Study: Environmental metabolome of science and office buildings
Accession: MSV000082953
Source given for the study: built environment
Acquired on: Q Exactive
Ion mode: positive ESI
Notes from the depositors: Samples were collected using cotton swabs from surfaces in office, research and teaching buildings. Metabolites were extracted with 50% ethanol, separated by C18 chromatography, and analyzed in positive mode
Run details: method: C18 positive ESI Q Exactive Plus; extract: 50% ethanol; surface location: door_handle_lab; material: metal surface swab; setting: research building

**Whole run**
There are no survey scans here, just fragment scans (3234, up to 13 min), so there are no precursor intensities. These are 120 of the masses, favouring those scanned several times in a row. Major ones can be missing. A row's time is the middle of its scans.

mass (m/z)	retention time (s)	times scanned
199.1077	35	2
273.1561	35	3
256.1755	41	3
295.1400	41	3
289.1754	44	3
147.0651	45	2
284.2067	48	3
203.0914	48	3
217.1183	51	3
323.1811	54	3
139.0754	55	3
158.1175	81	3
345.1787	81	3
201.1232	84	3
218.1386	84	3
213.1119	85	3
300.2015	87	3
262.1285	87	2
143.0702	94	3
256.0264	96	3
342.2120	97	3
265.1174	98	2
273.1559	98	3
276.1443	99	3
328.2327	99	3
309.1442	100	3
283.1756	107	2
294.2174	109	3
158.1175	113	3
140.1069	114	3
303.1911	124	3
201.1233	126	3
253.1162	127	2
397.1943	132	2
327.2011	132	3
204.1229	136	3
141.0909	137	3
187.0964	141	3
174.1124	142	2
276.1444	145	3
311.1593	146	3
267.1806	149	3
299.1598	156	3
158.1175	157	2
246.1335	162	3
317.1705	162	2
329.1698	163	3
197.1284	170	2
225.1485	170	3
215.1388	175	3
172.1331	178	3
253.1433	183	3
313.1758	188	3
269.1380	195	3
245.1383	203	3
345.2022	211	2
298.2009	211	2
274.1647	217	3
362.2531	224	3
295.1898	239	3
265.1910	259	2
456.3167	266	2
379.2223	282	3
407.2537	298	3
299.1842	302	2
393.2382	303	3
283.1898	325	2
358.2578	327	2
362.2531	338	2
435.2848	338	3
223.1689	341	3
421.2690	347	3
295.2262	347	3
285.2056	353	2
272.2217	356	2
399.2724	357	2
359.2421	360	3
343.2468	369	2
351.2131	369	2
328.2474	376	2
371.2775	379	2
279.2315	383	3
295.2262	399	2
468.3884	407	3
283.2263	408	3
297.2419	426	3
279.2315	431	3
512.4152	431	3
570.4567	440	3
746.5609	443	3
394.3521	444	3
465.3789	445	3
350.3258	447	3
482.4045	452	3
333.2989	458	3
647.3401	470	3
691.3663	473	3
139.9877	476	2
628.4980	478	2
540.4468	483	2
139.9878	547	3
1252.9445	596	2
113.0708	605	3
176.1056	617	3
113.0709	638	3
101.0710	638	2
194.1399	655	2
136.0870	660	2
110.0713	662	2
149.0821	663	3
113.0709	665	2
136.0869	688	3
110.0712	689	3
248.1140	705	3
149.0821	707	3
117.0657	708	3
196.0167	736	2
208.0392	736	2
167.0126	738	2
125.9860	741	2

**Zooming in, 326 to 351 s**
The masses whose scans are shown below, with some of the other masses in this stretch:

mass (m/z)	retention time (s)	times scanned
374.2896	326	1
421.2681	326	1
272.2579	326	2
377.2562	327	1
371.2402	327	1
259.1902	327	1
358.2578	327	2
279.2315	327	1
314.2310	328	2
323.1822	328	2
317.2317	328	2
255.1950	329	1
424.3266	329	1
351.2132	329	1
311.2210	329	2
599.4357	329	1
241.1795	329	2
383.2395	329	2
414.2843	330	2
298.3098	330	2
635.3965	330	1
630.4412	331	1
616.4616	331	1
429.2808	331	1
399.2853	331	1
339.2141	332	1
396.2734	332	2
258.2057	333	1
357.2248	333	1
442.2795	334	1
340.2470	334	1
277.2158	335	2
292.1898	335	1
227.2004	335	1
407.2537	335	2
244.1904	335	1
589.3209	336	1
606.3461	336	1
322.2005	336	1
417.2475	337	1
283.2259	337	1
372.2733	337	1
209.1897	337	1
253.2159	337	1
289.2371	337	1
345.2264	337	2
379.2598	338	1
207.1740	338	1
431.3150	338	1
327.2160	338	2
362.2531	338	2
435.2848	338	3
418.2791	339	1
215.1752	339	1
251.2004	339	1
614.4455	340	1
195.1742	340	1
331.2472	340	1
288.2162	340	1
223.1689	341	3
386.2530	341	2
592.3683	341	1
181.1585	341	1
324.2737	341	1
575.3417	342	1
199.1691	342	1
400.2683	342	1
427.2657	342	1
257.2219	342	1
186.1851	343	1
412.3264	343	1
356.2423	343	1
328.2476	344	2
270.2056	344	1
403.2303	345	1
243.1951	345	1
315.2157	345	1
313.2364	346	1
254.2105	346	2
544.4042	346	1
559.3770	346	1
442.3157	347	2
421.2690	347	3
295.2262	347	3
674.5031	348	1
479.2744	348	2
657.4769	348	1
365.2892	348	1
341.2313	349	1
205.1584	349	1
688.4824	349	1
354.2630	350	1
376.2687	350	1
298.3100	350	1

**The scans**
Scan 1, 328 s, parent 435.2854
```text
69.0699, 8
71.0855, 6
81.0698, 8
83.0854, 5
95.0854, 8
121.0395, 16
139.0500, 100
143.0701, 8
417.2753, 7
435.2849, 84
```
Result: Tentative composition C24H39N2O5+. A better scan would help confirm this.
Assigned peaks: 435.2849 C24H39N2O5+ (precursor); 417.2753 C24H37N2O4+ (loss of H2O); 143.0701 C7H11O3+; 139.0500 C6H7N2O2+; 121.0395 C6H5N2O+; 95.0854 C7H11+; 83.0854 C6H11+; 81.0698 C6H9+; 71.0855 C5H11+; 69.0699 C5H9+

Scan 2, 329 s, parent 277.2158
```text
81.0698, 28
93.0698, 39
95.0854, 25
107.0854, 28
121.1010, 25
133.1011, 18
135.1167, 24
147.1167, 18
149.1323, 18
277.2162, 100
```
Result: Ion formula C18H29O2+; adduct and structure open.
Assigned peaks: 277.2162 C18H29O2+ (precursor); 149.1323 C11H17+; 147.1167 C11H15+; 135.1167 C10H15+; 133.1011 C10H13+; 121.1010 C9H13+; 107.0854 C8H11+; 95.0854 C7H11+; 93.0698 C7H9+; 81.0698 C6H9+

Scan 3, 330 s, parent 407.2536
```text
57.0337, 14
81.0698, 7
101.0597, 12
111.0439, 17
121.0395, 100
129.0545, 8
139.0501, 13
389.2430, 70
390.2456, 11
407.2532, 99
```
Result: C22H35N2O5+; most likely C22H34N2O5 as [M+H]+. No structure assigned.
Possible structures for C22H34N2O5 [M+H]+ (probability): 18% O=C(O)CCCCCCCCCCCCCCC(=O)Nc1ncccc1C(=O)O (in silico); 82% other
Assigned peaks: 407.2532 C22H35N2O5+ (precursor); 389.2430 C22H33N2O4+ (loss of H2O); 139.0501 C6H7N2O2+; 129.0545 C6H9O3+; 121.0395 C6H5N2O+; 111.0439 C6H7O2+; 101.0597 C5H9O2+; 81.0698 C6H9+; 57.0337 C3H5O+

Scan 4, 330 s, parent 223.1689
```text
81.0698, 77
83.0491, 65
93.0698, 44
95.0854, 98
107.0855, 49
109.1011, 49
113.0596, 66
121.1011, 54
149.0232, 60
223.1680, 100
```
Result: Ion formula C14H23O2+; adduct and structure open.
Assigned peaks: 223.1680 C14H23O2+ (precursor); 121.1011 C9H13+; 113.0596 C6H9O2+; 109.1011 C8H13+; 107.0855 C8H11+; 95.0854 C7H11+; 93.0698 C7H9+; 83.0491 C5H7O+; 81.0698 C6H9+

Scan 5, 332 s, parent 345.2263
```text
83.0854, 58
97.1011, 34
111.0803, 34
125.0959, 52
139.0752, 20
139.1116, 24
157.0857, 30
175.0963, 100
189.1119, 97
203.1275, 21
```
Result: C18H33O6+; most likely C18H32O6 as [M+H]+. No structure assigned.
Possible structures for C18H32O6 [M+H]+ (probability): 10% O=C(O)CCCCCCCCCOC(=O)CCCCCCC(=O)O (in silico); 90% other
Assigned peaks: 203.1275 C10H19O4+; 189.1119 C9H17O4+; 175.0963 C8H15O4+; 157.0857 C8H13O3+; 139.1116 C9H15O+; 139.0752 C8H11O2+; 125.0959 C8H13O+; 111.0803 C7H11O+; 97.1011 C7H13+; 83.0854 C6H11+

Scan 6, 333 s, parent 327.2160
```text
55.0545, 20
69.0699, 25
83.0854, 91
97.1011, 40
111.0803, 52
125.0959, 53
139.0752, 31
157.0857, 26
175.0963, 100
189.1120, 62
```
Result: Comes out with scan 5, and together they fit one molecule, C18H32O6, as [M+H]+ there and [M+H-H2O]+ here. So this ion is probably C18H31O5+.
Assigned peaks: 189.1120 C9H17O4+; 175.0963 C8H15O4+; 157.0857 C8H13O3+; 139.0752 C8H11O2+; 125.0959 C8H13O+; 111.0803 C7H11O+; 97.1011 C7H13+; 83.0854 C6H11+; 69.0699 C5H9+; 55.0545 C4H7+

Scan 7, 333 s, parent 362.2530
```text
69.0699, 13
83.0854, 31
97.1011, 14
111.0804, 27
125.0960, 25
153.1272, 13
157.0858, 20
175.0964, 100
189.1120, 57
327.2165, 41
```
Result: C18H36NO6+; most likely C18H32O6 as [M+NH4]+. No structure assigned.
Assigned peaks: 327.2165 C18H31O5+ (loss of H2O + NH3); 189.1120 C9H17O4+; 175.0964 C8H15O4+; 157.0858 C8H13O3+; 153.1272 C10H17O+; 125.0960 C8H13O+; 111.0804 C7H11O+; 97.1011 C7H13+; 83.0854 C6H11+; 69.0699 C5H9+

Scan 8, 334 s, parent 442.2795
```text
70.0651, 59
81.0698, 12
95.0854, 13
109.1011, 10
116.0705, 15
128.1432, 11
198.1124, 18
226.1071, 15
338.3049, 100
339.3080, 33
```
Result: Tentative composition C23H40NO7+.
Assigned peaks: 226.1071 C11H16NO4+; 198.1124 C10H16NO3+; 109.1011 C8H13+; 95.0854 C7H11+; 81.0698 C6H9+

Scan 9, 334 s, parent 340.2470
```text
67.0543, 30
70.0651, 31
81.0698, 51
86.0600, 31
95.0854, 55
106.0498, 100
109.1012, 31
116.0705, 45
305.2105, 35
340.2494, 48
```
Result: The ion is best explained as C19H34NO4+.
Assigned peaks: 340.2494 C19H34NO4+ (precursor); 305.2105 C19H29O3+ (loss of H2O + NH3); 116.0705 C5H10NO2+; 109.1012 C8H13+; 106.0498 C3H8NO3+; 95.0854 C7H11+; 86.0600 C4H8NO+; 81.0698 C6H9+; 70.0651 C4H8N+; 67.0543 C5H7+

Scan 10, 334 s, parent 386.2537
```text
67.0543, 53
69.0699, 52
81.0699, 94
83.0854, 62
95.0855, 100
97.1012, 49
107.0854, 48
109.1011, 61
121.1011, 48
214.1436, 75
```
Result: Tentative composition C20H36NO6+.
Assigned peaks: 214.1436 C11H20NO3+; 121.1011 C9H13+; 109.1011 C8H13+; 107.0854 C8H11+; 97.1012 C7H13+; 95.0855 C7H11+; 83.0854 C6H11+; 81.0699 C6H9+; 69.0699 C5H9+; 67.0543 C5H7+

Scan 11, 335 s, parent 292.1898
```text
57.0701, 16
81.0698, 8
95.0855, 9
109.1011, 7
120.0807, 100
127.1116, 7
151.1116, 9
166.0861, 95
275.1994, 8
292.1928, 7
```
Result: Tentative: Phe-C8:0 (C17H25NO3, [M+H]+), C(CCCCC)CC(=O)NC(Cc1ccccc1)C(=O)O, or a close isomer.
Assigned peaks: 292.1928 C17H26NO3+ (precursor); 166.0861 C9H12NO2+; 151.1116 C10H15O+; 127.1116 C8H15O+; 120.0807 C8H10N+; 109.1011 C8H13+; 95.0855 C7H11+; 81.0698 C6H9+; 57.0701 C4H9+

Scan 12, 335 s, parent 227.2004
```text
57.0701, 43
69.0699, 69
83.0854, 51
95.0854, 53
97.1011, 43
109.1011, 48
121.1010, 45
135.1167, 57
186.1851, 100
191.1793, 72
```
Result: C14H27O2+; most likely C14H26O2 as [M+H]+. No structure assigned. Class: Fatty Acyls.
Assigned peaks: 191.1793 C14H23+ (loss of 2 H2O); 121.1010 C9H13+; 109.1011 C8H13+; 97.1011 C7H13+; 95.0854 C7H11+; 83.0854 C6H11+; 69.0699 C5H9+; 57.0701 C4H9+

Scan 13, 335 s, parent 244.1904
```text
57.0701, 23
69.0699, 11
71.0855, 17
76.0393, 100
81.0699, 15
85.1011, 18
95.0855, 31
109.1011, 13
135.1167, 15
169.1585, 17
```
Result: [M+H]+ of C13H25NO3. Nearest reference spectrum N-Undecanoylglycine, CCCCCCCCCCC(=O)NCC(=O)O; the fit is partial, so an isomer is as likely. Chain isomers are possible. Belongs to Organic acids and derivatives > Carboxylic acids and derivatives.
Assigned peaks: 169.1585 C11H21O+ (loss of C2H5NO2); 109.1011 C8H13+; 95.0855 C7H11+; 85.1011 C6H13+; 81.0699 C6H9+; 76.0393 C2H6NO2+; 71.0855 C5H11+; 69.0699 C5H9+; 57.0701 C4H9+

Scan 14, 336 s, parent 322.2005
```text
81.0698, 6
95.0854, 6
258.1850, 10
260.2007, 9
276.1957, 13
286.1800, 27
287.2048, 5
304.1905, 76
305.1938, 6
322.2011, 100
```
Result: Ion formula C18H28NO4+; adduct and structure open.
Assigned peaks: 322.2011 C18H28NO4+ (precursor); 304.1905 C18H26NO3+ (loss of H2O); 286.1800 C18H24NO2+ (loss of 2 H2O); 276.1957 C17H26NO2+ (loss of CH2O2); 260.2007 C17H26NO+ (loss of CH2O3); 258.1850 C17H24NO+ (loss of CH2O2 + H2O); 95.0854 C7H11+; 81.0698 C6H9+

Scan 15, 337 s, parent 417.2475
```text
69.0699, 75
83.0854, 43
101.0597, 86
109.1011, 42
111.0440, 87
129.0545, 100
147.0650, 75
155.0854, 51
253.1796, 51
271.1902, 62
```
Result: Ion formula C21H37O8+; adduct and structure open.
Assigned peaks: 271.1902 C15H27O4+; 253.1796 C15H25O3+; 155.0854 C12H11+; 147.0650 C6H11O4+; 129.0545 C6H9O3+; 111.0440 C6H7O2+; 109.1011 C8H13+; 101.0597 C5H9O2+; 83.0854 C6H11+; 69.0699 C5H9+

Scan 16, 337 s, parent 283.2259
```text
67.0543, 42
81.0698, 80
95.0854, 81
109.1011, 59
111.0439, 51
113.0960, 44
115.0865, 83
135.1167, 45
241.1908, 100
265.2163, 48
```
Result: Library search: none. Formula: undetermined. Mass differences fit H2O to 265.2163. Small ions: 135.1167 C10H15+, 113.0960 C7H13O+, 111.0439 C6H7O2+, 109.1011 C8H13+, 95.0854 C7H11+, 81.0698 C6H9+, 67.0543 C5H7+.

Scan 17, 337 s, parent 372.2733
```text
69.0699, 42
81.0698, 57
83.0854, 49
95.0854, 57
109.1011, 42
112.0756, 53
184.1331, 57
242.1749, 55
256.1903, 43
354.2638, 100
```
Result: C20H38NO5+; most likely C20H37NO5 as [M+H]+. No structure assigned.
Assigned peaks: 354.2638 C20H36NO4+ (loss of H2O); 256.1903 C14H26NO3+; 242.1749 C13H24NO3+; 184.1331 C10H18NO2+; 112.0756 C6H10NO+; 109.1011 C8H13+; 95.0854 C7H11+; 83.0854 C6H11+; 81.0698 C6H9+; 69.0699 C5H9+

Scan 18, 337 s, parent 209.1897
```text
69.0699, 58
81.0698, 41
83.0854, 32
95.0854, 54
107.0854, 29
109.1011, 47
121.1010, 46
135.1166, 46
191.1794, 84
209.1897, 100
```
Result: Elutes with scan 12, and the two masses fit one molecule, C14H26O2, as [M+H]+ there and [M+H-H2O]+ here. So this ion is probably C14H25O+.
Assigned peaks: 209.1897 C14H25O+ (precursor); 191.1794 C14H23+ (loss of H2O); 135.1166 C10H15+ (loss of C4H10O); 121.1010 C9H13+ (loss of C5H12O); 109.1011 C8H13+; 107.0854 C8H11+; 95.0854 C7H11+; 83.0854 C6H11+; 81.0698 C6H9+; 69.0699 C5H9+

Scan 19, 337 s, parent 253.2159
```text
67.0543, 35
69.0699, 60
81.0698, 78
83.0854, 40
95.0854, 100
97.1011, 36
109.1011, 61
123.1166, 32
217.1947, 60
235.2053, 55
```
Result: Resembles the [M+H]+ spectrum of FA 18:1 (m/z 283.2632); the precursor differs by -C2H6. Ion C16H29O2+, neutral C16H28O2. The formula is firmer than the structure.
Assigned peaks: 235.2053 C16H27O+ (loss of H2O); 217.1947 C16H25+ (loss of 2 H2O); 123.1166 C9H15+; 109.1011 C8H13+; 97.1011 C7H13+; 95.0854 C7H11+; 83.0854 C6H11+; 81.0698 C6H9+; 69.0699 C5H9+; 67.0543 C5H7+

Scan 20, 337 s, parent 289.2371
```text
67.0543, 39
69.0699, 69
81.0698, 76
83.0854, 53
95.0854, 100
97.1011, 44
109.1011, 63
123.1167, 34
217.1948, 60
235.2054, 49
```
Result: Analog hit: FA 16:1 | [M+H]+ | delta +34.0055 | +H2O2. Formula C16H32O4, [M+H]+. Treat the relationship as a lead only.
Assigned peaks: 123.1167 C9H15+; 109.1011 C8H13+; 97.1011 C7H13+; 95.0854 C7H11+; 83.0854 C6H11+; 81.0698 C6H9+; 69.0699 C5H9+; 67.0543 C5H7+

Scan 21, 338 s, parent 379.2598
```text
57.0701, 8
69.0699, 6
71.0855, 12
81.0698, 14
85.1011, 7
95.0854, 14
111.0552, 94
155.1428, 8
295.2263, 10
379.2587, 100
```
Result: Tentative composition C21H35N2O4+.
Assigned peaks: 379.2587 C21H35N2O4+ (precursor); 295.2263 C18H31O3+ (loss of C3H4N2O); 155.1428 C10H19O+; 111.0552 C5H7N2O+; 95.0854 C7H11+; 85.1011 C6H13+; 81.0698 C6H9+; 71.0855 C5H11+; 69.0699 C5H9+; 57.0701 C4H9+

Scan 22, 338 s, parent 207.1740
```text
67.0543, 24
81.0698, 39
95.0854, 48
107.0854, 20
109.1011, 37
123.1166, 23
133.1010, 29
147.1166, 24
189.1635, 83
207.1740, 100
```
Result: Ion formula C14H23O+; adduct and structure open.
Assigned peaks: 207.1740 C14H23O+ (precursor); 189.1635 C14H21+ (loss of H2O); 147.1166 C11H15+ (loss of C3H8O); 133.1010 C10H13+ (loss of C4H10O); 123.1166 C9H15+ (loss of C5H8O); 109.1011 C8H13+ (loss of C6H10O); 107.0854 C8H11+; 95.0854 C7H11+; 81.0698 C6H9+; 67.0543 C5H7+

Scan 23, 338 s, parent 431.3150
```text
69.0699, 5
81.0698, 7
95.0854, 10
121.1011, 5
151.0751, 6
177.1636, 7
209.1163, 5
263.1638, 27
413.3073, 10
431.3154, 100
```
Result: Ion formula C27H43O4+; adduct and structure open.
Assigned peaks: 431.3154 C27H43O4+ (precursor); 263.1638 C16H23O3+; 209.1163 C12H17O3+; 177.1636 C13H21+; 151.0751 C9H11O2+; 121.1011 C9H13+; 95.0854 C7H11+; 81.0698 C6H9+; 69.0699 C5H9+

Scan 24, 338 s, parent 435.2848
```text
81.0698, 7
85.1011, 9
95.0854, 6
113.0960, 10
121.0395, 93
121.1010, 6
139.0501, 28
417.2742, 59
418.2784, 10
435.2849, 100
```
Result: The ion is best explained as C24H39N2O5+.
Assigned peaks: 435.2849 C24H39N2O5+ (precursor); 417.2742 C24H37N2O4+ (loss of H2O); 139.0501 C6H7N2O2+; 121.1010 C9H13+; 121.0395 C6H5N2O+; 113.0960 C7H13O+; 95.0854 C7H11+; 85.1011 C6H13+; 81.0698 C6H9+

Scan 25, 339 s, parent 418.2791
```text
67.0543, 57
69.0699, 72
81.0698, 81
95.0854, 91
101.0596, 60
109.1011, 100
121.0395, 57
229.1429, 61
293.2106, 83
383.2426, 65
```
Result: Tentative composition C21H40NO7+.
Assigned peaks: 383.2426 C21H35O6+ (loss of H2O + NH3); 293.2106 C18H29O3+; 229.1429 C12H21O4+; 109.1011 C8H13+; 101.0596 C5H9O2+; 95.0854 C7H11+; 81.0698 C6H9+; 69.0699 C5H9+; 67.0543 C5H7+

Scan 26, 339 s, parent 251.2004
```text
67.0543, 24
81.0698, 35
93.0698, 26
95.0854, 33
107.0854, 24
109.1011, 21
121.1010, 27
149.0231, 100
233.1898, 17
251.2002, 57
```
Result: Ion formula C16H27O2+; adduct and structure open.
Assigned peaks: 251.2002 C16H27O2+ (precursor); 233.1898 C16H25O+ (loss of H2O); 121.1010 C9H13+; 109.1011 C8H13+; 107.0854 C8H11+; 95.0854 C7H11+; 93.0698 C7H9+; 81.0698 C6H9+; 67.0543 C5H7+

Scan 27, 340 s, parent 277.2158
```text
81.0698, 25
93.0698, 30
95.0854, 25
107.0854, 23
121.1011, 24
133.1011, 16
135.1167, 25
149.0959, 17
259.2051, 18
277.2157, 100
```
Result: Ion formula C18H29O2+; adduct and structure open. May be an in-source fragment.
Assigned peaks: 277.2157 C18H29O2+ (precursor); 259.2051 C18H27O+ (loss of H2O); 149.0959 C10H13O+; 135.1167 C10H15+; 133.1011 C10H13+; 121.1011 C9H13+; 107.0854 C8H11+; 95.0854 C7H11+; 93.0698 C7H9+; 81.0698 C6H9+

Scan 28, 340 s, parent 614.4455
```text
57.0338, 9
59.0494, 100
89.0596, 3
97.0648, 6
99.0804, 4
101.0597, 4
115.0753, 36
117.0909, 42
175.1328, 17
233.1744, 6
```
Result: C30H64NO11+; most likely C30H60O11 as [M+NH4]+. No structure assigned. Class: Organooxygen compounds.
Possible structures for C30H60O11 [M+NH4]+ (probability): 16% CC(O)COC(C)COC(C)COC(C)COC(C)COC(C)COC(C)COC(C)COC(C)COCC1CO1 (in silico); 6% CC(CO)OCC(C)OCC(C)OCC(C)OCC(C)OCC(C)OCC(C)OCC(C)OCC(C)OCC1CO1 (in silico); 78% other
Assigned peaks: 233.1744 C12H25O4+; 175.1328 C9H19O3+; 117.0909 C6H13O2+; 115.0753 C6H11O2+; 97.0648 C6H9O+; 59.0494 C3H7O+; 57.0338 C3H5O+

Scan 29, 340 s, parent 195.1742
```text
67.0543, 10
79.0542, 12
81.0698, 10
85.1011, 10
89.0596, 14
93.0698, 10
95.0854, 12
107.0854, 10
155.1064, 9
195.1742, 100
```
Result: Ion formula C13H23O+; adduct and structure open.
Assigned peaks: 195.1742 C13H23O+ (precursor); 107.0854 C8H11+ (loss of C5H12O); 95.0854 C7H11+; 93.0698 C7H9+; 85.1011 C6H13+; 81.0698 C6H9+; 79.0542 C6H7+; 67.0543 C5H7+

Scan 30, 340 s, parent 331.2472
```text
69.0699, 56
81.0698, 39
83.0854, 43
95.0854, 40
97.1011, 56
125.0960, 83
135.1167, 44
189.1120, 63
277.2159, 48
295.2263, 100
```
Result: C18H35O5+; most likely C18H34O5 as [M+H]+. No structure assigned.
Assigned peaks: 295.2263 C18H31O3+ (loss of 2 H2O); 277.2159 C18H29O2+ (loss of 3 H2O); 189.1120 C9H17O4+; 135.1167 C10H15+; 125.0960 C8H13O+; 97.1011 C7H13+; 95.0854 C7H11+; 83.0854 C6H11+; 81.0698 C6H9+; 69.0699 C5H9+

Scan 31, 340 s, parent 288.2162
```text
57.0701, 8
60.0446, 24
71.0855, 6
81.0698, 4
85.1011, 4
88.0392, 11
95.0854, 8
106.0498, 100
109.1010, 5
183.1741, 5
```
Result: Level 2: C15H29NO4 | [M+H]+ | CCCCCCCCCCCC(=O)NC(CO)C(=O)O The spectrum does not place double bonds or branches.
Assigned peaks: 183.1741 C12H23O+; 109.1010 C8H13+; 106.0498 C3H8NO3+; 95.0854 C7H11+; 88.0392 C3H6NO2+; 85.1011 C6H13+; 81.0698 C6H9+; 71.0855 C5H11+; 60.0446 C2H6NO+; 57.0701 C4H9+

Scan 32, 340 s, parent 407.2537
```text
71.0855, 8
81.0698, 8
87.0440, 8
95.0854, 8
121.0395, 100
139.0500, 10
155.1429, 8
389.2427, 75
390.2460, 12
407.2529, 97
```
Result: Tentative composition C22H35N2O5+. A better scan would help confirm this.
Possible structures for C22H34N2O5 [M+H]+ (probability): 11% O=C(O)CCCCCCCCCCCCCCC(=O)Nc1ncccc1C(=O)O (in silico); 89% other
Assigned peaks: 407.2529 C22H35N2O5+ (precursor); 389.2427 C22H33N2O4+ (loss of H2O); 155.1429 C10H19O+; 139.0500 C6H7N2O2+; 121.0395 C6H5N2O+; 95.0854 C7H11+; 87.0440 C4H7O2+; 81.0698 C6H9+; 71.0855 C5H11+

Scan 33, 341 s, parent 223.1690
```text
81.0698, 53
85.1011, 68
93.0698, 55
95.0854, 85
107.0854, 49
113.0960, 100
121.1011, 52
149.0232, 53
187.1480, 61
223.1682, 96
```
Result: C14H23O2+; most likely C14H22O2 as [M+H]+. No structure assigned.
Assigned peaks: 223.1682 C14H23O2+ (precursor); 187.1480 C14H19+ (loss of 2 H2O); 121.1011 C9H13+; 113.0960 C7H13O+; 107.0854 C8H11+; 95.0854 C7H11+; 93.0698 C7H9+; 85.1011 C6H13+; 81.0698 C6H9+

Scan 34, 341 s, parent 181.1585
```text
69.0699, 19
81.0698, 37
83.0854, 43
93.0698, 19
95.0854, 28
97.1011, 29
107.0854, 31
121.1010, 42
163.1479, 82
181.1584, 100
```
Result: Ion formula C12H21O+; adduct and structure open. May be an in-source fragment.
Assigned peaks: 181.1584 C12H21O+ (precursor); 163.1479 C12H19+ (loss of H2O); 121.1010 C9H13+ (loss of C3H8O); 107.0854 C8H11+ (loss of C4H10O); 97.1011 C7H13+ (loss of C5H8O); 95.0854 C7H11+ (loss of C5H10O); 93.0698 C7H9+ (loss of C5H12O); 83.0854 C6H11+ (loss of C6H10O); 81.0698 C6H9+; 69.0699 C5H9+

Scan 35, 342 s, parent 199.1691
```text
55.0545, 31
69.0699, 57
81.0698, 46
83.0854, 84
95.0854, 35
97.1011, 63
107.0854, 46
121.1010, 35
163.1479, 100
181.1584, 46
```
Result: Ion formula C12H23O2+; adduct and structure open. May be an in-source fragment.
Assigned peaks: 181.1584 C12H21O+ (loss of H2O); 163.1479 C12H19+ (loss of 2 H2O); 121.1010 C9H13+; 107.0854 C8H11+; 97.1011 C7H13+; 95.0854 C7H11+; 83.0854 C6H11+; 81.0698 C6H9+; 69.0699 C5H9+; 55.0545 C4H7+

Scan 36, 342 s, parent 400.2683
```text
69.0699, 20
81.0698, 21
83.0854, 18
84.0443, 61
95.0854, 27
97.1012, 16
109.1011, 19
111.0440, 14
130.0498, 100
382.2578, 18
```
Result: Tentative composition C21H38NO6+.
Assigned peaks: 382.2578 C21H36NO5+ (loss of H2O); 130.0498 C5H8NO3+; 111.0440 C6H7O2+; 109.1011 C8H13+; 97.1012 C7H13+; 95.0854 C7H11+; 84.0443 C4H6NO+; 83.0854 C6H11+; 81.0698 C6H9+; 69.0699 C5H9+

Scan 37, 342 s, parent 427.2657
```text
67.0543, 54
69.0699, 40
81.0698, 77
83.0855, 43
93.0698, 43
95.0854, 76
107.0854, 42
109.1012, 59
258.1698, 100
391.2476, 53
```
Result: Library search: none. Formula: undetermined. Small ions: 109.1012 C8H13+, 107.0854 C8H11+, 95.0854 C7H11+, 93.0698 C7H9+, 83.0855 C6H11+, 81.0698 C6H9+, 69.0699 C5H9+, 67.0543 C5H7+.

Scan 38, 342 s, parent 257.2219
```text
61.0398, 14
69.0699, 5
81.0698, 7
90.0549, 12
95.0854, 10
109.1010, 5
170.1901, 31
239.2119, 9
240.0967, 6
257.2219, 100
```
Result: Tentative composition C14H29N2O2+. The call may need more than this one scan.
Possible structures (probability): 28% tetradecanediamide, NC(=O)CCCCCCCCCCCCC(N)=O as [M+H]+; 4% 13-cyanotridecanoic acid, N#CCCCCCCCCCCCCC(=O)O as [M+NH4]+; 68% other
Assigned peaks: 257.2219 C14H29N2O2+ (precursor); 239.2119 C14H27N2O+ (loss of H2O); 170.1901 C11H24N+ (loss of C3H5NO2); 109.1010 C8H13+; 95.0854 C7H11+; 90.0549 C3H8NO2+; 81.0698 C6H9+; 69.0699 C5H9+

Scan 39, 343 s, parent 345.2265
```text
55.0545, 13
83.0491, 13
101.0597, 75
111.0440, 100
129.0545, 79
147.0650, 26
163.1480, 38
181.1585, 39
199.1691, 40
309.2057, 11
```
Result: C18H33O6+; most likely C18H32O6 as [M+H]+. No structure assigned.
Possible structures for C18H32O6 [M+H]+ (probability): 12% O=C(O)CCCCCCCCCCCOC(=O)CCCCC(=O)O (in silico); 88% other
Assigned peaks: 309.2057 C18H29O4+ (loss of 2 H2O); 199.1691 C12H23O2+; 181.1585 C12H21O+; 163.1480 C12H19+; 147.0650 C6H11O4+; 129.0545 C6H9O3+; 111.0440 C6H7O2+; 101.0597 C5H9O2+; 83.0491 C5H7O+; 55.0545 C4H7+

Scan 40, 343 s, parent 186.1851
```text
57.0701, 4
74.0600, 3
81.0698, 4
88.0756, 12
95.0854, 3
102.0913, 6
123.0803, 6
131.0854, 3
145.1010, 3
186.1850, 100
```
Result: C11H24NO+; most likely C11H23NO as [M+H]+. No structure assigned.
Possible structures for C11H23NO [M+H]+ (probability): 20% undecanamide, CCCCCCCCCCC(N)=O; 80% other
Assigned peaks: 186.1850 C11H24NO+ (precursor); 102.0913 C5H12NO+ (loss of C6H12); 95.0854 C7H11+; 88.0756 C4H10NO+ (loss of C7H14); 81.0698 C6H9+; 74.0600 C3H8NO+; 57.0701 C4H9+

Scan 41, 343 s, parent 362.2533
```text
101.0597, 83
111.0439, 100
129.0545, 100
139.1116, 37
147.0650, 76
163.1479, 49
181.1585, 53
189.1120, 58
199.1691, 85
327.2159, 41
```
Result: C18H36NO6+; most likely C18H32O6 as [M+NH4]+. No structure assigned.
Possible structures for C18H32O6 [M+NH4]+ (probability): 12% O=C(O)CCCCCCCCCCCOC(=O)CCCCC(=O)O (in silico); 88% other
Assigned peaks: 327.2159 C18H31O5+ (loss of H2O + NH3); 199.1691 C12H23O2+; 189.1120 C9H17O4+; 181.1585 C12H21O+; 163.1479 C12H19+; 147.0650 C6H11O4+; 139.1116 C9H15O+; 129.0545 C6H9O3+; 111.0439 C6H7O2+; 101.0597 C5H9O2+

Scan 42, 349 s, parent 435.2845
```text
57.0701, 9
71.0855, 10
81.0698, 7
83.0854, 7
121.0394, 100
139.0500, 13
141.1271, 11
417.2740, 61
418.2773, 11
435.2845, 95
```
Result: Precursor ion composition C24H39N2O5+; no structure assigned.
Assigned peaks: 435.2845 C24H39N2O5+ (precursor); 417.2740 C24H37N2O4+ (loss of H2O); 141.1271 C9H17O+; 139.0500 C6H7N2O2+; 121.0394 C6H5N2O+; 83.0854 C6H11+; 81.0698 C6H9+; 71.0855 C5H11+; 57.0701 C4H9+

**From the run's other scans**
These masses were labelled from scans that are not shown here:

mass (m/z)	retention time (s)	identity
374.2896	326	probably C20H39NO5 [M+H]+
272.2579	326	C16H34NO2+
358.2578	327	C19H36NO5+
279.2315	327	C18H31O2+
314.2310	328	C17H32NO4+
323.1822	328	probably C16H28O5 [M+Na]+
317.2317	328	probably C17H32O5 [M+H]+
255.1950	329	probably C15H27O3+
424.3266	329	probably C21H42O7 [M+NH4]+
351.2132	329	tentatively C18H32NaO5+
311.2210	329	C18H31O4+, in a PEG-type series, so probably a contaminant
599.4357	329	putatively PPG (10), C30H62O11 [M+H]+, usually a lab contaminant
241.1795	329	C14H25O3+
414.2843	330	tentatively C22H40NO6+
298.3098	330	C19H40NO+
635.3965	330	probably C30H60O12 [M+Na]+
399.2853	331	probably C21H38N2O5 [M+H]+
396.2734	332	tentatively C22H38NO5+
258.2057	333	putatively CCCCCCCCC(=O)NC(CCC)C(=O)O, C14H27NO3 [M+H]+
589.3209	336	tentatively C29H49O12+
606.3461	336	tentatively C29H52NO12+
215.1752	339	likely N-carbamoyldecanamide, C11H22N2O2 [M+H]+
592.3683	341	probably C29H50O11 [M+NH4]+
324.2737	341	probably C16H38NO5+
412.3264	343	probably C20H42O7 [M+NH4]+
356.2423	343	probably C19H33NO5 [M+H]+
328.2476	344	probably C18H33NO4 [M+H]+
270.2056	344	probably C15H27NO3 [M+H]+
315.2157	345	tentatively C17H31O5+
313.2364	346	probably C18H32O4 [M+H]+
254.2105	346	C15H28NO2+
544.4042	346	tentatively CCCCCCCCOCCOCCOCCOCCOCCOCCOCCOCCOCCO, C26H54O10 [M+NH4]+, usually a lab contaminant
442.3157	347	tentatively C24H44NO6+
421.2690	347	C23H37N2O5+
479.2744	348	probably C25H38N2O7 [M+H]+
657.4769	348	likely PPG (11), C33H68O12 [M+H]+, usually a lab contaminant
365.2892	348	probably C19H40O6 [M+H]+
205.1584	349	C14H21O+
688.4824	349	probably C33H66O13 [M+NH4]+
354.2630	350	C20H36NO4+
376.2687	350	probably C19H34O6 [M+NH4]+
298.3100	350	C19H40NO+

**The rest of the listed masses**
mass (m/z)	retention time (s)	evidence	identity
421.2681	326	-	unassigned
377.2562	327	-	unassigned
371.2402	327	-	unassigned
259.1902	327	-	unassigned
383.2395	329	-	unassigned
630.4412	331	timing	probably [M+NH4]+ of the molecule that gives 635.3965 (C30H60O12)
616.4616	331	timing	probably [M+NH4]+ of the molecule that gives 599.4357 (putatively PPG (10)), usually a lab contaminant
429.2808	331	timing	probably [M+Na]+ of the molecule that gives 424.3266 (C21H42O7)
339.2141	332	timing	probably [M+Na]+ of the molecule that gives 317.2317 (C17H32O5)
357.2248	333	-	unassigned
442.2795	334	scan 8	tentatively C23H40NO7+
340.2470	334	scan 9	C19H34NO4+
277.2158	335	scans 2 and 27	C18H29O2+
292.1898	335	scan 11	tentatively Phe-C8:0 or an isomer, C17H25NO3 [M+H]+
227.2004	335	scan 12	probably C14H26O2 [M+H]+
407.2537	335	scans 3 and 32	probably C22H34N2O5 [M+H]+
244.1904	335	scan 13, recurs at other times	tentatively N-Undecanoylglycine or an isomer, C13H25NO3 [M+H]+ (perhaps background, or a peak's tail)
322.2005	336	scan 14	C18H28NO4+
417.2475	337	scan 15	C21H37O8+
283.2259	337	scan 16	unassigned
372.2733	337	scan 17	probably C20H37NO5 [M+H]+
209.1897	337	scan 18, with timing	probably [M+H-H2O]+ of the molecule that gives 227.2004 (C14H26O2)
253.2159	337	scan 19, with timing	probably [M+H-2H2O]+ of the molecule that gives 289.2371 (C16H32O4)
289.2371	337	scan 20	probably C16H32O4 [M+H]+
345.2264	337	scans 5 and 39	probably C18H32O6 [M+H]+
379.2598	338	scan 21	tentatively C21H35N2O4+
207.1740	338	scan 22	C14H23O+
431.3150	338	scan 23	C27H43O4+
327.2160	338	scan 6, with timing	probably [M+H-H2O]+ of the molecule that gives 345.2264 (C18H32O6)
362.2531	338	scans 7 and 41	probably C18H32O6 [M+NH4]+
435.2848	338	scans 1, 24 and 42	tentatively C24H39N2O5+
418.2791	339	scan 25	tentatively C21H40NO7+
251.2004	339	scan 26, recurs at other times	C16H27O2+ (perhaps background, or a peak's tail)
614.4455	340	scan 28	probably C30H60O11 [M+NH4]+
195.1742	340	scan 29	C13H23O+
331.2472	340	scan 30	probably C18H34O5 [M+H]+
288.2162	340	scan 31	putatively CCCCCCCCCCCC(=O)NC(CO)C(=O)O or an isomer, C15H29NO4 [M+H]+
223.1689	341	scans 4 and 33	probably C14H22O2 [M+H]+, in a PEG-type series, so probably a contaminant
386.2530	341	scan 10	tentatively C20H36NO6+
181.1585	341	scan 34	C12H21O+
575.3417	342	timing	probably [M+H]+ of the molecule that gives 592.3683 (C29H50O11)
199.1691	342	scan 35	C12H23O2+
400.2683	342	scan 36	tentatively C21H38NO6+
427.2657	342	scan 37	unassigned
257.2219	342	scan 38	tentatively C14H29N2O2+
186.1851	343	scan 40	probably C11H23NO [M+H]+
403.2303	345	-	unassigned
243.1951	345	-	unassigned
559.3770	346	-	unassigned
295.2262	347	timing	probably [M+H-H2O]+ of the molecule that gives 313.2364 (C18H32O4)
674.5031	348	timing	probably [M+NH4]+ of the molecule that gives 657.4769 (likely PPG (11)), usually a lab contaminant
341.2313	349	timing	probably [M+H-H2O]+ of the molecule that gives 376.2687 (C19H34O6)

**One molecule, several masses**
- At 328 s, 2 masses probably come from one molecule, C17H32O5: 317.2317 [M+H]+ and 339.2141 [M+Na]+.
- At 329 s, 2 masses probably come from one molecule, C21H42O7: 424.3266 [M+NH4]+ and 429.2808 [M+Na]+.
- At 329 s, 2 masses probably come from one molecule, putatively PPG (10) (C30H62O11), usually a lab contaminant: 599.4357 [M+H]+ and 616.4616 [M+NH4]+.
- At 330 s, 2 masses probably come from one molecule, C30H60O12: 635.3965 [M+Na]+ and 630.4412 [M+NH4]+.
- At 335 s, 2 masses probably come from one molecule, C14H26O2: 227.2004 [M+H]+ and 209.1897 [M+H-H2O]+.
- At 337 s, 2 masses probably come from one molecule, C16H32O4: 289.2371 [M+H]+ and 253.2159 [M+H-2H2O]+.
- At 337 s, 2 masses probably come from one molecule, C18H32O6: 345.2264 [M+H]+ and 327.2160 [M+H-H2O]+.
- At 341 s, 2 masses probably come from one molecule, C29H50O11: 592.3683 [M+NH4]+ and 575.3417 [M+H]+.
- At 346 s, 2 masses probably come from one molecule, C18H32O4: 313.2364 [M+H]+ and 295.2262 [M+H-H2O]+.
- At 348 s, 2 masses probably come from one molecule, likely PPG (11) (C33H68O12), usually a lab contaminant: 657.4769 [M+H]+ and 674.5031 [M+NH4]+.
- At 350 s, 2 masses probably come from one molecule, C19H34O6: 376.2687 [M+NH4]+ and 341.2313 [M+H-H2O]+.